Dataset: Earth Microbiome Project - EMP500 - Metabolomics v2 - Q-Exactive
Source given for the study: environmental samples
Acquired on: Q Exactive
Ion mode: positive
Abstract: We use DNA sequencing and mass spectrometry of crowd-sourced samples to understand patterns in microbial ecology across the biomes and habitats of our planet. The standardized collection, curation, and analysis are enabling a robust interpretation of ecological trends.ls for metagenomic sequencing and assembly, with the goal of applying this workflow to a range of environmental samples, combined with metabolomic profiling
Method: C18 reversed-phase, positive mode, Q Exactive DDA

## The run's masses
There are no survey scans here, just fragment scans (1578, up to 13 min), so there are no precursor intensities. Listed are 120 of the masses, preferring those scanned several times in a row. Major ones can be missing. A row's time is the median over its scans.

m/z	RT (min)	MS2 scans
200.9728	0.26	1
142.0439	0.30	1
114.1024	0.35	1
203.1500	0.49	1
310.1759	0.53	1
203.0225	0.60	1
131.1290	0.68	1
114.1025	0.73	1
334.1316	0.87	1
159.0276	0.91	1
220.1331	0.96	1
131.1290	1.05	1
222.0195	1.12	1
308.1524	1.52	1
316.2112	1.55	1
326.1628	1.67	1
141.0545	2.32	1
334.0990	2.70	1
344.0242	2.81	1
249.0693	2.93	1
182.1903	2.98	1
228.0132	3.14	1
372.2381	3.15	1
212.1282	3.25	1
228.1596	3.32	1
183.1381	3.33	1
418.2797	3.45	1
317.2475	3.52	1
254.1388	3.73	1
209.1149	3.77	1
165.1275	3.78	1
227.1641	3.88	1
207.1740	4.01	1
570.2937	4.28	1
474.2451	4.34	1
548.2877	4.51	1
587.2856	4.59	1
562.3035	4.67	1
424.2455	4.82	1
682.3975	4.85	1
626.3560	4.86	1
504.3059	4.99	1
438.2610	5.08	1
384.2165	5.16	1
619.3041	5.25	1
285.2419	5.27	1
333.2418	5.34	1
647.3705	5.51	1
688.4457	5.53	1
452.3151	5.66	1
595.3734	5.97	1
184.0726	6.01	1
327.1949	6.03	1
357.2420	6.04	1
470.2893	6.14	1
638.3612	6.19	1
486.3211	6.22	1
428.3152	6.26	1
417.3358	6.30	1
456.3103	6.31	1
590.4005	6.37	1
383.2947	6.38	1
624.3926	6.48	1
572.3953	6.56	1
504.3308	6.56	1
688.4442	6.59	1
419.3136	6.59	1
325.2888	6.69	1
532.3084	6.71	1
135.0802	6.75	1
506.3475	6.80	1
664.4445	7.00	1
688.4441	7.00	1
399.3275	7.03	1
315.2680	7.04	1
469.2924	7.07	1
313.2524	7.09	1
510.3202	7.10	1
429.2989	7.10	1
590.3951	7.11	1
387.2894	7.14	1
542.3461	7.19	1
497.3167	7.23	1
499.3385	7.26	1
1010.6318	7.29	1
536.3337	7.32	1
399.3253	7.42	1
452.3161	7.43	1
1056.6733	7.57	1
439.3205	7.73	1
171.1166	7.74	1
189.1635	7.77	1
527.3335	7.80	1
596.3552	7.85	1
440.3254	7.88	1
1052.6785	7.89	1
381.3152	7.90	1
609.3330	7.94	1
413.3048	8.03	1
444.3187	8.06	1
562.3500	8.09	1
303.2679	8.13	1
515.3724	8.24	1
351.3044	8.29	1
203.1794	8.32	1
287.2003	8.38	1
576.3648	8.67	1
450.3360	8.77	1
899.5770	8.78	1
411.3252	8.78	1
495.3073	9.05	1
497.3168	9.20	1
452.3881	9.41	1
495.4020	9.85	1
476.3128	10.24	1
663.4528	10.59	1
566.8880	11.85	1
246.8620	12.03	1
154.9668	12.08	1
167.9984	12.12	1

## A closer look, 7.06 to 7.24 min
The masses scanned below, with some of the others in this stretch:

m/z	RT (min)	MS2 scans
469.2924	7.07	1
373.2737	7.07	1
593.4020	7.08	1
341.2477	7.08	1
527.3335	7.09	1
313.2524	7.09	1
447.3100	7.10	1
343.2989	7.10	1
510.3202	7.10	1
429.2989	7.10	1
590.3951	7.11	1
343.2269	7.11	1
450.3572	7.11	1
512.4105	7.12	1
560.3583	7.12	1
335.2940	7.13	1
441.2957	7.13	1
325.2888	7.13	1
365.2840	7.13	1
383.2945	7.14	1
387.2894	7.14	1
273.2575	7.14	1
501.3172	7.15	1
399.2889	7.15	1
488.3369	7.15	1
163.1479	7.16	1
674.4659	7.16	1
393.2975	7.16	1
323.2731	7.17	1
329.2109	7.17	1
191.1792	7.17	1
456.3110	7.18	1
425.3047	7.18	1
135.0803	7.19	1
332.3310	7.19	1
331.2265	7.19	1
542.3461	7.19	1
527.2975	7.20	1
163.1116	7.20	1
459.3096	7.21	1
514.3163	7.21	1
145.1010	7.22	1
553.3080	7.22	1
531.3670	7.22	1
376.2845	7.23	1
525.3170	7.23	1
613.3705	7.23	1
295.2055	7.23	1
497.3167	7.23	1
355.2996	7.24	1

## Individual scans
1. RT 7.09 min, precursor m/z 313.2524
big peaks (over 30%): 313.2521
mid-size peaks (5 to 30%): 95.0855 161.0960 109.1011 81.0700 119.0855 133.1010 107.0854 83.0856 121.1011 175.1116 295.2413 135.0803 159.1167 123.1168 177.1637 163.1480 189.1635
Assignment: Composition C22H33O+; not identified further. Estimated probability 0.99.
Assigned peaks:
313.2521 = C22H33O+ precursor
295.2413 = C22H31+ (H2O lost)
189.1635 = C14H21+ (C8H12O lost)
177.1637 = C13H21+ (C9H12O lost)
175.1116 = C12H15O+ (C10H18 lost)
163.1480 = C12H19+ (C10H14O lost)
161.0960 = C11H13O+ (C11H20 lost)
159.1167 = C12H15+ (C10H18O lost)
135.0803 = C9H11O+ (C13H22 lost)
119.0855 = C9H11+ (C13H22O lost)
109.1011 = C8H13+
107.0854 = C8H11+
95.0855 = C7H11+
83.0856 = C6H11+
81.0700 = C6H9+

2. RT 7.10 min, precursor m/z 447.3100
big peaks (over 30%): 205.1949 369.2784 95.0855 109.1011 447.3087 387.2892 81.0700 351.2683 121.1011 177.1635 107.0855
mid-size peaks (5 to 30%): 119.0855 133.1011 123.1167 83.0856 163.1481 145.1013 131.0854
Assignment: Composition C27H43O5+; not identified further. Estimated probability 0.99.
Assigned peaks:
447.3087 = C27H43O5+ precursor
387.2892 = C25H39O3+ (C2H4O2 lost)
369.2784 = C25H37O2+ (C2H6O3 lost)
351.2683 = C25H35O+
205.1949 = C15H25+
177.1635 = C13H21+
163.1481 = C12H19+
145.1013 = C11H13+
131.0854 = C10H11+
119.0855 = C9H11+
109.1011 = C8H13+
107.0855 = C8H11+
95.0855 = C7H11+
83.0856 = C6H11+
81.0700 = C6H9+

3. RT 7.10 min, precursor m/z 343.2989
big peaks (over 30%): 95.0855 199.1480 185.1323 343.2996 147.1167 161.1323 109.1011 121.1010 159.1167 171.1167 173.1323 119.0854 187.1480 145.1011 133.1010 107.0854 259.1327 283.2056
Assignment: Composition C24H39O+; not identified further. Estimated probability 0.99.
Assigned peaks:
343.2996 = C24H39O+ precursor
199.1480 = C15H19+ (C9H20O lost)
187.1480 = C14H19+ (C10H20O lost)
185.1323 = C14H17+ (C10H22O lost)
173.1323 = C13H17+ (C11H22O lost)
171.1167 = C13H15+ (C11H24O lost)
161.1323 = C12H17+ (C12H22O lost)
159.1167 = C12H15+ (C12H24O lost)
147.1167 = C11H15+ (C13H24O lost)
145.1011 = C11H13+ (C13H26O lost)
119.0854 = C9H11+
109.1011 = C8H13+
107.0854 = C8H11+
95.0855 = C7H11+

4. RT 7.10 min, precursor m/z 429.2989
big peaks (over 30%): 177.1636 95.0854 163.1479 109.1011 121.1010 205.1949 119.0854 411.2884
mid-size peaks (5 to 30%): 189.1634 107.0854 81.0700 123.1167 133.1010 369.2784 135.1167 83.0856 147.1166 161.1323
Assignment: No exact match. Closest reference: 3-O-acetyl-11-hydroxy-beta-boswellic acid, CC(=O)OC1CCC2(C)C(CCC3(C)C2C(O)C=C2C4C(C)C(C)CCC4(C)CCC23C)C1(C)C(=O)O ([M+H-H2O]+ 497.3625), shifted by -68.0626 (-C5H8). Ion formula C27H41O4+. The link is tentative.
Assigned peaks:
369.2784 = C25H37O2+ (C2H4O2 lost)
205.1949 = C15H25+
189.1634 = C14H21+
177.1636 = C13H21+
163.1479 = C12H19+
161.1323 = C12H17+
147.1166 = C11H15+
119.0854 = C9H11+
109.1011 = C8H13+
107.0854 = C8H11+
95.0854 = C7H11+
81.0700 = C6H9+

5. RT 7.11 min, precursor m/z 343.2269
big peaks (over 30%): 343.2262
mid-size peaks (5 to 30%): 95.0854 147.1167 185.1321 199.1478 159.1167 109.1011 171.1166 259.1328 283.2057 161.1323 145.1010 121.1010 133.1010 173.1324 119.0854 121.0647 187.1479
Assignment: Composition C22H31O3+; not identified further. Estimated probability 1.00.
Assigned peaks:
343.2262 = C22H31O3+ precursor
283.2057 = C20H27O+ (C2H4O2 lost)
259.1328 = C16H19O3+ (C6H12 lost)
199.1478 = C15H19+ (C7H12O3 lost)
187.1479 = C14H19+ (C8H12O3 lost)
185.1321 = C14H17+ (C8H14O3 lost)
173.1324 = C13H17+ (C9H14O3 lost)
171.1166 = C13H15+ (C9H16O3 lost)
161.1323 = C12H17+ (C10H14O3 lost)
159.1167 = C12H15+ (C10H16O3 lost)
147.1167 = C11H15+ (C11H16O3 lost)
145.1010 = C11H13+ (C11H18O3 lost)
121.0647 = C8H9O+
119.0854 = C9H11+
109.1011 = C8H13+
95.0854 = C7H11+

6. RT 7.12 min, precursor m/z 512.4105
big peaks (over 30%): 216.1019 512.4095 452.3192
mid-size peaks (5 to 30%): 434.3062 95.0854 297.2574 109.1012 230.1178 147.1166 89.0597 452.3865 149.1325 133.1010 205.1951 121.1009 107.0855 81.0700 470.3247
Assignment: By mass alone: 149.1325 C11H17+, 147.1166 C11H15+, 109.1012 C8H13+, 107.0855 C8H11+, 95.0854 C7H11+, 89.0597 C4H9O2+, 81.0700 C6H9+.

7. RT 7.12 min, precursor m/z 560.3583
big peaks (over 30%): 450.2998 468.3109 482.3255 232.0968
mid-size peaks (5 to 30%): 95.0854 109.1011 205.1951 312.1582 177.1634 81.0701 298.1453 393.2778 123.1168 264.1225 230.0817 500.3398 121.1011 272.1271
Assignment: C32H50NO7+; most likely C32H49NO7 as [M+H]+. No structure assigned. Estimated probability 0.97. Class: Prenol lipids.
Assigned peaks:
482.3255 = C30H44NO4+ (C2H6O3 lost)
468.3109 = C29H42NO4+ (C3H8O3 lost)
450.2998 = C29H40NO3+
393.2778 = C27H37O2+ (C5H13NO5 lost)
312.1582 = C19H22NO3+
272.1271 = C16H18NO3+
264.1225 = C14H18NO4+
232.0968 = C13H14NO3+
230.0817 = C13H12NO3+
205.1951 = C15H25+
177.1634 = C13H21+
109.1011 = C8H13+
95.0854 = C7H11+
81.0701 = C6H9+

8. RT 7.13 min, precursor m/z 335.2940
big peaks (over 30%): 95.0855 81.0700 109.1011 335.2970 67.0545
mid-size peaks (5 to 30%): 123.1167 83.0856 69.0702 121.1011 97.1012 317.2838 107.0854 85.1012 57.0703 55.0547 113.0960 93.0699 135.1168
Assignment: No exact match. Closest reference: FA 20:2;O ([M+H-H2O]+ 307.2632), shifted by +28.0313 (+C2H4). Ion formula C22H39O2+. Probably C2H4 more (chain two carbons longer, or two methyls); the site is not known.
Assigned peaks:
335.2970 = C22H39O2+ precursor
317.2838 = C22H37O+ (H2O lost)
113.0960 = C7H13O+
109.1011 = C8H13+
107.0854 = C8H11+
97.1012 = C7H13+
95.0855 = C7H11+
93.0699 = C7H9+
85.1012 = C6H13+
83.0856 = C6H11+
81.0700 = C6H9+
69.0702 = C5H9+
67.0545 = C5H7+
57.0703 = C4H9+
55.0547 = C4H7+

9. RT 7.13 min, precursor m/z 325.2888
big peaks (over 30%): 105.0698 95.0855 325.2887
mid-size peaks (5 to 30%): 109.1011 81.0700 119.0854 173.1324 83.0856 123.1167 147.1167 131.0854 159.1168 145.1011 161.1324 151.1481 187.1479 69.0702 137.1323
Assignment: Composition C24H37+; not identified further. Estimated probability 0.94.
Assigned peaks:
325.2887 = C24H37+ precursor
187.1479 = C14H19+ (C10H18 lost)
173.1324 = C13H17+ (C11H20 lost)
161.1324 = C12H17+ (C12H20 lost)
159.1168 = C12H15+ (C12H22 lost)
151.1481 = C11H19+ (C13H18 lost)
147.1167 = C11H15+ (C13H22 lost)
145.1011 = C11H13+ (C13H24 lost)
137.1323 = C10H17+ (C14H20 lost)
131.0854 = C10H11+ (C14H26 lost)
119.0854 = C9H11+
109.1011 = C8H13+
105.0698 = C8H9+
95.0855 = C7H11+
83.0856 = C6H11+
81.0700 = C6H9+
69.0702 = C5H9+

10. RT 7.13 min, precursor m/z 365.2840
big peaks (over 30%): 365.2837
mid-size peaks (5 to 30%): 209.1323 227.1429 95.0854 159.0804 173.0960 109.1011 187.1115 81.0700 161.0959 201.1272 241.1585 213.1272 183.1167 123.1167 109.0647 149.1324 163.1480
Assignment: Ion formula probably C26H37O+. Possibly formed in the source. Estimated probability 0.77.
Assigned peaks:
365.2837 = C26H37O+ precursor
241.1585 = C17H21O+ (C9H16 lost)
227.1429 = C16H19O+ (C10H18 lost)
213.1272 = C15H17O+ (C11H20 lost)
209.1323 = C16H17+ (C10H20O lost)
201.1272 = C14H17O+ (C12H20 lost)
187.1115 = C13H15O+ (C13H22 lost)
183.1167 = C14H15+ (C12H22O lost)
173.0960 = C12H13O+ (C14H24 lost)
163.1480 = C12H19+
161.0959 = C11H13O+
159.0804 = C11H11O+
149.1324 = C11H17+
109.1011 = C8H13+
109.0647 = C7H9O+
95.0854 = C7H11+
81.0700 = C6H9+

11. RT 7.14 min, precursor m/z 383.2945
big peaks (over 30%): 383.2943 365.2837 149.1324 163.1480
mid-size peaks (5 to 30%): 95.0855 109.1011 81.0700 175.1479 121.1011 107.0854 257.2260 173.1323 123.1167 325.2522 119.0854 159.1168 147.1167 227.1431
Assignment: Composition C26H39O2+; not identified further. Estimated probability 0.99.
Assigned peaks:
383.2943 = C26H39O2+ precursor
365.2837 = C26H37O+ (H2O lost)
325.2522 = C23H33O+ (C3H6O lost)
257.2260 = C19H29+ (C7H10O2 lost)
227.1431 = C16H19O+ (C10H20O lost)
175.1479 = C13H19+
173.1323 = C13H17+
163.1480 = C12H19+
159.1168 = C12H15+
149.1324 = C11H17+
147.1167 = C11H15+
119.0854 = C9H11+
109.1011 = C8H13+
107.0854 = C8H11+
95.0855 = C7H11+
81.0700 = C6H9+

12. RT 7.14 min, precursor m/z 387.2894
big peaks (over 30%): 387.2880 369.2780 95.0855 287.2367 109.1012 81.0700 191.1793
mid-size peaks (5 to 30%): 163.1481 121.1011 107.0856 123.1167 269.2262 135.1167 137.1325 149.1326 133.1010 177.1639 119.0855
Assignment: Composition C25H39O3+; not identified further. Estimated probability 1.00.
Assigned peaks:
387.2880 = C25H39O3+ precursor
369.2780 = C25H37O2+ (H2O lost)
287.2367 = C20H31O+ (C5H8O2 lost)
269.2262 = C20H29+ (C5H10O3 lost)
191.1793 = C14H23+ (C11H16O3 lost)
177.1639 = C13H21+
163.1481 = C12H19+
149.1326 = C11H17+
137.1325 = C10H17+
119.0855 = C9H11+
109.1012 = C8H13+
107.0856 = C8H11+
95.0855 = C7H11+
81.0700 = C6H9+

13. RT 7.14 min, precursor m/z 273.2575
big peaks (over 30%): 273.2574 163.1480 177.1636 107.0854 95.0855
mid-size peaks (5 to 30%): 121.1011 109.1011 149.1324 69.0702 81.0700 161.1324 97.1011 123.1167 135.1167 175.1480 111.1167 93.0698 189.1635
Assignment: Composition C20H33+; not identified further. Estimated probability 1.00.
Assigned peaks:
273.2574 = C20H33+ precursor
189.1635 = C14H21+ (C6H12 lost)
177.1636 = C13H21+ (C7H12 lost)
175.1480 = C13H19+ (C7H14 lost)
163.1480 = C12H19+ (C8H14 lost)
161.1324 = C12H17+ (C8H16 lost)
149.1324 = C11H17+ (C9H16 lost)
111.1167 = C8H15+ (C12H18 lost)
109.1011 = C8H13+ (C12H20 lost)
107.0854 = C8H11+ (C12H22 lost)
97.1011 = C7H13+ (C13H20 lost)
95.0855 = C7H11+ (C13H22 lost)
93.0698 = C7H9+ (C13H24 lost)
81.0700 = C6H9+ (C14H24 lost)
69.0702 = C5H9+

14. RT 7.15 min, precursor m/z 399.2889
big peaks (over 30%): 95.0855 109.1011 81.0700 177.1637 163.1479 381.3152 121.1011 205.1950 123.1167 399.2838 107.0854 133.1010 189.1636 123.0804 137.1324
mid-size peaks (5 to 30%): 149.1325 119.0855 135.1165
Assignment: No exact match. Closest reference: a known compound, C=C(C)C1CCC2(COC(C)=O)CCC3(C)C(CCC4C5(C)CCC(=O)C(C)(C)C5CCC43C)C12 ([M+H]+ 483.3833), shifted by -84.0939 (-C6H12). That gives C26H38O3 ([M+H]+). The link is tentative.
Assigned peaks:
189.1636 = C14H21+
177.1637 = C13H21+
163.1479 = C12H19+
149.1325 = C11H17+
137.1324 = C10H17+
119.0855 = C9H11+
109.1011 = C8H13+
107.0854 = C8H11+
95.0855 = C7H11+
81.0700 = C6H9+

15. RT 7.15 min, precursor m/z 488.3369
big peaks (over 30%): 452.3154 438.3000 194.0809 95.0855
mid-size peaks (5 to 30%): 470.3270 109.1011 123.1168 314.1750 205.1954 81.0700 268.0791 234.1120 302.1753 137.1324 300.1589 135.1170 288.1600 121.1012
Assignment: Composition C29H46NO5+; not identified further. Estimated probability 1.00.
Assigned peaks:
470.3270 = C29H44NO4+ (H2O lost)
452.3154 = C29H42NO3+ (2 H2O lost)
438.3000 = C28H40NO3+
314.1750 = C19H24NO3+ (C10H22O2 lost)
302.1753 = C18H24NO3+ (C11H22O2 lost)
300.1589 = C18H22NO3+ (C11H24O2 lost)
288.1600 = C17H22NO3+
234.1120 = C13H16NO3+
205.1954 = C15H25+
194.0809 = C10H12NO3+
137.1324 = C10H17+
109.1011 = C8H13+
95.0855 = C7H11+
81.0700 = C6H9+

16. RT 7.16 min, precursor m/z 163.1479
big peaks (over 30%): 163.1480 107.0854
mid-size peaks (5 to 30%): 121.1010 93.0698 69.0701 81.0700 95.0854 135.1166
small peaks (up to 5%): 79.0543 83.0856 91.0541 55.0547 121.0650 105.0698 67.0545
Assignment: Composition C12H19+; not identified further. Estimated probability 1.00.
Assigned peaks:
163.1480 = C12H19+ precursor
107.0854 = C8H11+ (C4H8 lost)
95.0854 = C7H11+ (C5H8 lost)
93.0698 = C7H9+ (C5H10 lost)
91.0541 = C7H7+ (C5H12 lost)
83.0856 = C6H11+ (C6H8 lost)
81.0700 = C6H9+ (C6H10 lost)
79.0543 = C6H7+ (C6H12 lost)
69.0701 = C5H9+ (C7H10 lost)

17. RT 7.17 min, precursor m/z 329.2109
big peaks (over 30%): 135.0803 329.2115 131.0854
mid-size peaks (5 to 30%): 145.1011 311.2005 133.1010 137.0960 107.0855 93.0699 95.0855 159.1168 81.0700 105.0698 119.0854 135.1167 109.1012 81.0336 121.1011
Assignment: Composition C21H29O3+; not identified further. Estimated probability 1.00.
Assigned peaks:
329.2115 = C21H29O3+ precursor
311.2005 = C21H27O2+ (H2O lost)
159.1168 = C12H15+ (C9H14O3 lost)
145.1011 = C11H13+ (C10H16O3 lost)
137.0960 = C9H13O+ (C12H16O2 lost)
135.0803 = C9H11O+ (C12H18O2 lost)
131.0854 = C10H11+ (C11H18O3 lost)
119.0854 = C9H11+
109.1012 = C8H13+
107.0855 = C8H11+
105.0698 = C8H9+
95.0855 = C7H11+
93.0699 = C7H9+
81.0700 = C6H9+
81.0336 = C5H5O+

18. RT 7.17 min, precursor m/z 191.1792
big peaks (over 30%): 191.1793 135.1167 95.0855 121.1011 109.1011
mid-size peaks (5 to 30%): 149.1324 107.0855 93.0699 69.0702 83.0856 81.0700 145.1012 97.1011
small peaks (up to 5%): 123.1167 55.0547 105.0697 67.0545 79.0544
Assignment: Composition C14H23+; not identified further. Estimated probability 1.00.
Assigned peaks:
191.1793 = C14H23+ precursor
149.1324 = C11H17+ (C3H6 lost)
109.1011 = C8H13+ (C6H10 lost)
107.0855 = C8H11+ (C6H12 lost)
105.0697 = C8H9+ (C6H14 lost)
97.1011 = C7H13+ (C7H10 lost)
95.0855 = C7H11+ (C7H12 lost)
93.0699 = C7H9+ (C7H14 lost)
83.0856 = C6H11+ (C8H12 lost)
81.0700 = C6H9+ (C8H14 lost)
79.0544 = C6H7+ (C8H16 lost)
69.0702 = C5H9+ (C9H14 lost)
67.0545 = C5H7+ (C9H16 lost)
55.0547 = C4H7+ (C10H16 lost)

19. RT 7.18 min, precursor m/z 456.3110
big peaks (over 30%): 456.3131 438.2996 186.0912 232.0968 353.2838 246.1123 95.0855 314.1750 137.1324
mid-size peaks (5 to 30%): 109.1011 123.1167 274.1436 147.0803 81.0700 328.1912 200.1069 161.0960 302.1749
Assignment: Composition C28H42NO4+; not identified further. Estimated probability 0.98.
Assigned peaks:
456.3131 = C28H42NO4+ precursor
438.2996 = C28H40NO3+ (H2O lost)
353.2838 = C25H37O+ (C3H5NO3 lost)
328.1912 = C20H26NO3+ (C8H16O lost)
314.1750 = C19H24NO3+ (C9H18O lost)
302.1749 = C18H24NO3+ (C10H18O lost)
274.1436 = C16H20NO3+ (C12H22O lost)
246.1123 = C14H16NO3+
232.0968 = C13H14NO3+
200.1069 = C13H14NO+
186.0912 = C12H12NO+
161.0960 = C11H13O+
147.0803 = C10H11O+
137.1324 = C10H17+
109.1011 = C8H13+
95.0855 = C7H11+
81.0700 = C6H9+

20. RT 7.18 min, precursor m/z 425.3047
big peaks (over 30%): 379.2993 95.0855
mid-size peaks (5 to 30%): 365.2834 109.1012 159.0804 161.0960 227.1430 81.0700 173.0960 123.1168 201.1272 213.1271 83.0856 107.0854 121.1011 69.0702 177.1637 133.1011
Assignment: Composition C28H41O3+; not identified further. Estimated probability 0.99.
Assigned peaks:
379.2993 = C27H39O+ (CH2O2 lost)
365.2834 = C26H37O+ (C2H4O2 lost)
227.1430 = C16H19O+ (C12H22O2 lost)
213.1271 = C15H17O+
201.1272 = C14H17O+
177.1637 = C13H21+
173.0960 = C12H13O+
161.0960 = C11H13O+
159.0804 = C11H11O+
109.1012 = C8H13+
107.0854 = C8H11+
95.0855 = C7H11+
83.0856 = C6H11+
81.0700 = C6H9+
69.0702 = C5H9+

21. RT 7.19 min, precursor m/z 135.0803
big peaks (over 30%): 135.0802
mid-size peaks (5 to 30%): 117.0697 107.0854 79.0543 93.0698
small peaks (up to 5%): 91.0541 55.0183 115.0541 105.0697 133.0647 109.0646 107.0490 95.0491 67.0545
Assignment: Composition C9H11O+; not identified further. Possibly formed in the source. Estimated probability 1.00.
Assigned peaks:
135.0802 = C9H11O+ precursor
117.0697 = C9H9+ (H2O lost)
109.0646 = C7H9O+ (C2H2 lost)
107.0854 = C8H11+ (CO lost)
107.0490 = C7H7O+ (C2H4 lost)
105.0697 = C8H9+ (CH2O lost)
95.0491 = C6H7O+ (C3H4 lost)
93.0698 = C7H9+ (C2H2O lost)
91.0541 = C7H7+ (C2H4O lost)
79.0543 = C6H7+ (C3H4O lost)
55.0183 = C3H3O+ (C6H8 lost)

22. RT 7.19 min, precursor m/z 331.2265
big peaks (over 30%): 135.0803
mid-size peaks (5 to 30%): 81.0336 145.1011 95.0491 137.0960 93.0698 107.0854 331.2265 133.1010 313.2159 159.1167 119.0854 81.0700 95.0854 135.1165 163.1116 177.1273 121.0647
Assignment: Composition C21H31O3+; not identified further. Estimated probability 1.00.
Assigned peaks:
331.2265 = C21H31O3+ precursor
313.2159 = C21H29O2+ (H2O lost)
177.1273 = C12H17O+ (C9H14O2 lost)
163.1116 = C11H15O+ (C10H16O2 lost)
159.1167 = C12H15+ (C9H16O3 lost)
145.1011 = C11H13+ (C10H18O3 lost)
137.0960 = C9H13O+ (C12H18O2 lost)
135.0803 = C9H11O+ (C12H20O2 lost)
121.0647 = C8H9O+
119.0854 = C9H11+
107.0854 = C8H11+
95.0854 = C7H11+
95.0491 = C6H7O+
93.0698 = C7H9+
81.0700 = C6H9+
81.0336 = C5H5O+

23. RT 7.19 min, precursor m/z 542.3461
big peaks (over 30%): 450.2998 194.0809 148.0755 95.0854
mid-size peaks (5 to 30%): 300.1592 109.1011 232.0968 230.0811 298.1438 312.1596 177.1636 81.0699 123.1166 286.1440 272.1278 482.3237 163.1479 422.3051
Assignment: Appears at about the same time as scan 7, and together they fit one molecule, C32H49NO7, as [M+H]+ there and [M+H-H2O]+ here. The ion is then C32H48NO6+.
Assigned peaks:
450.2998 = C29H40NO3+ (C3H8O3 lost)
422.3051 = C28H40NO2+ (C4H8O4 lost)
312.1596 = C19H22NO3+
300.1592 = C18H22NO3+
298.1438 = C18H20NO3+
286.1440 = C17H20NO3+
272.1278 = C16H18NO3+
232.0968 = C13H14NO3+
230.0811 = C13H12NO3+
194.0809 = C10H12NO3+
177.1636 = C13H21+
163.1479 = C12H19+
148.0755 = C9H10NO+
109.1011 = C8H13+
95.0854 = C7H11+
81.0699 = C6H9+

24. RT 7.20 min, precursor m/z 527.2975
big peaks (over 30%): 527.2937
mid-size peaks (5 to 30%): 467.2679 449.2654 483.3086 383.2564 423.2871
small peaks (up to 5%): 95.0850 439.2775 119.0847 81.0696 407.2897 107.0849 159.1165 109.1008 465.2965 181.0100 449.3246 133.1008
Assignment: Losses from the precursor: CO2 to 483.3086. By mass alone: 159.1165 C12H15+, 109.1008 C8H13+, 107.0849 C8H11+, 95.0850 C7H11+, 81.0696 C6H9+.

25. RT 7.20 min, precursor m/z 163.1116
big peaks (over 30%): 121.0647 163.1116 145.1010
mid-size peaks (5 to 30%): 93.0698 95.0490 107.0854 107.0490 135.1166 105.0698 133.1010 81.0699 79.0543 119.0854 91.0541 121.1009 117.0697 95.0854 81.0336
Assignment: Composition C11H15O+; not identified further. Estimated probability 1.00.
Assigned peaks:
163.1116 = C11H15O+ precursor
145.1010 = C11H13+ (H2O lost)
121.0647 = C8H9O+ (C3H6 lost)
119.0854 = C9H11+ (C2H4O lost)
117.0697 = C9H9+ (C2H6O lost)
107.0854 = C8H11+ (C3H4O lost)
107.0490 = C7H7O+ (C4H8 lost)
105.0698 = C8H9+ (C3H6O lost)
95.0854 = C7H11+ (C4H4O lost)
95.0490 = C6H7O+ (C5H8 lost)
93.0698 = C7H9+ (C4H6O lost)
91.0541 = C7H7+ (C4H8O lost)
81.0699 = C6H9+ (C5H6O lost)
81.0336 = C5H5O+ (C6H10 lost)
79.0543 = C6H7+ (C5H8O lost)

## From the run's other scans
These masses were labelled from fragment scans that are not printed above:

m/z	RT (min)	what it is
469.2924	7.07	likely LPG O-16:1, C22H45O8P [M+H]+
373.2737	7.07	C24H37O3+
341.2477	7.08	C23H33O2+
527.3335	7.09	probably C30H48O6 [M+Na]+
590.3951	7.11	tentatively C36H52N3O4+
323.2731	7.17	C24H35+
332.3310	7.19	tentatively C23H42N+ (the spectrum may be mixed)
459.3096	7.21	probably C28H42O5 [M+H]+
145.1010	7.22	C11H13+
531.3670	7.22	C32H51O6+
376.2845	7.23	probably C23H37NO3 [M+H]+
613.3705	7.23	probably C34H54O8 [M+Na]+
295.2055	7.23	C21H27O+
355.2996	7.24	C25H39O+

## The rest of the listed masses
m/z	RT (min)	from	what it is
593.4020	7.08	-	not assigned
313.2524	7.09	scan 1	C22H33O+
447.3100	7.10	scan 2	C27H43O5+
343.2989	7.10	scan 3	C24H39O+
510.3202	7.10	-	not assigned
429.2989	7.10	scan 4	C27H41O4+
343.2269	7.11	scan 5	C22H31O3+
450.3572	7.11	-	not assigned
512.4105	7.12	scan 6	not assigned
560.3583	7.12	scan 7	probably C32H49NO7 [M+H]+
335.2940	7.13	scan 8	C22H39O2+
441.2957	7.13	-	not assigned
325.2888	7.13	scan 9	C24H37+
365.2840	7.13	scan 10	tentatively C26H37O+
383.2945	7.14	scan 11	C26H39O2+
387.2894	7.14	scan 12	C25H39O3+
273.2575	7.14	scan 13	C20H33+
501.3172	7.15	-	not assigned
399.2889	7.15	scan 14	probably C26H38O3 [M+H]+
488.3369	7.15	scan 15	C29H46NO5+
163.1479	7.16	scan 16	C12H19+
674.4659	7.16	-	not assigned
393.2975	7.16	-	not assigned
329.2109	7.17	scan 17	C21H29O3+
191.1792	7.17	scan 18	C14H23+
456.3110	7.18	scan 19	C28H42NO4+
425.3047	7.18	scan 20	C28H41O3+
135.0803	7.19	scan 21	C9H11O+
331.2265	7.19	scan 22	C21H31O3+
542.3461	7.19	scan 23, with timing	probably [M+H-H2O]+ of the molecule that gives 560.3583 (C32H49NO7)
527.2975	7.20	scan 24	not assigned
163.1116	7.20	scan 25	C11H15O+
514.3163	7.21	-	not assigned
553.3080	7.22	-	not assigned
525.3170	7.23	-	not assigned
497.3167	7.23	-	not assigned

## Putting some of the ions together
- At 7.12 min, 2 masses probably come from one molecule, C32H49NO7: 560.3583 [M+H]+ and 542.3461 [M+H-H2O]+.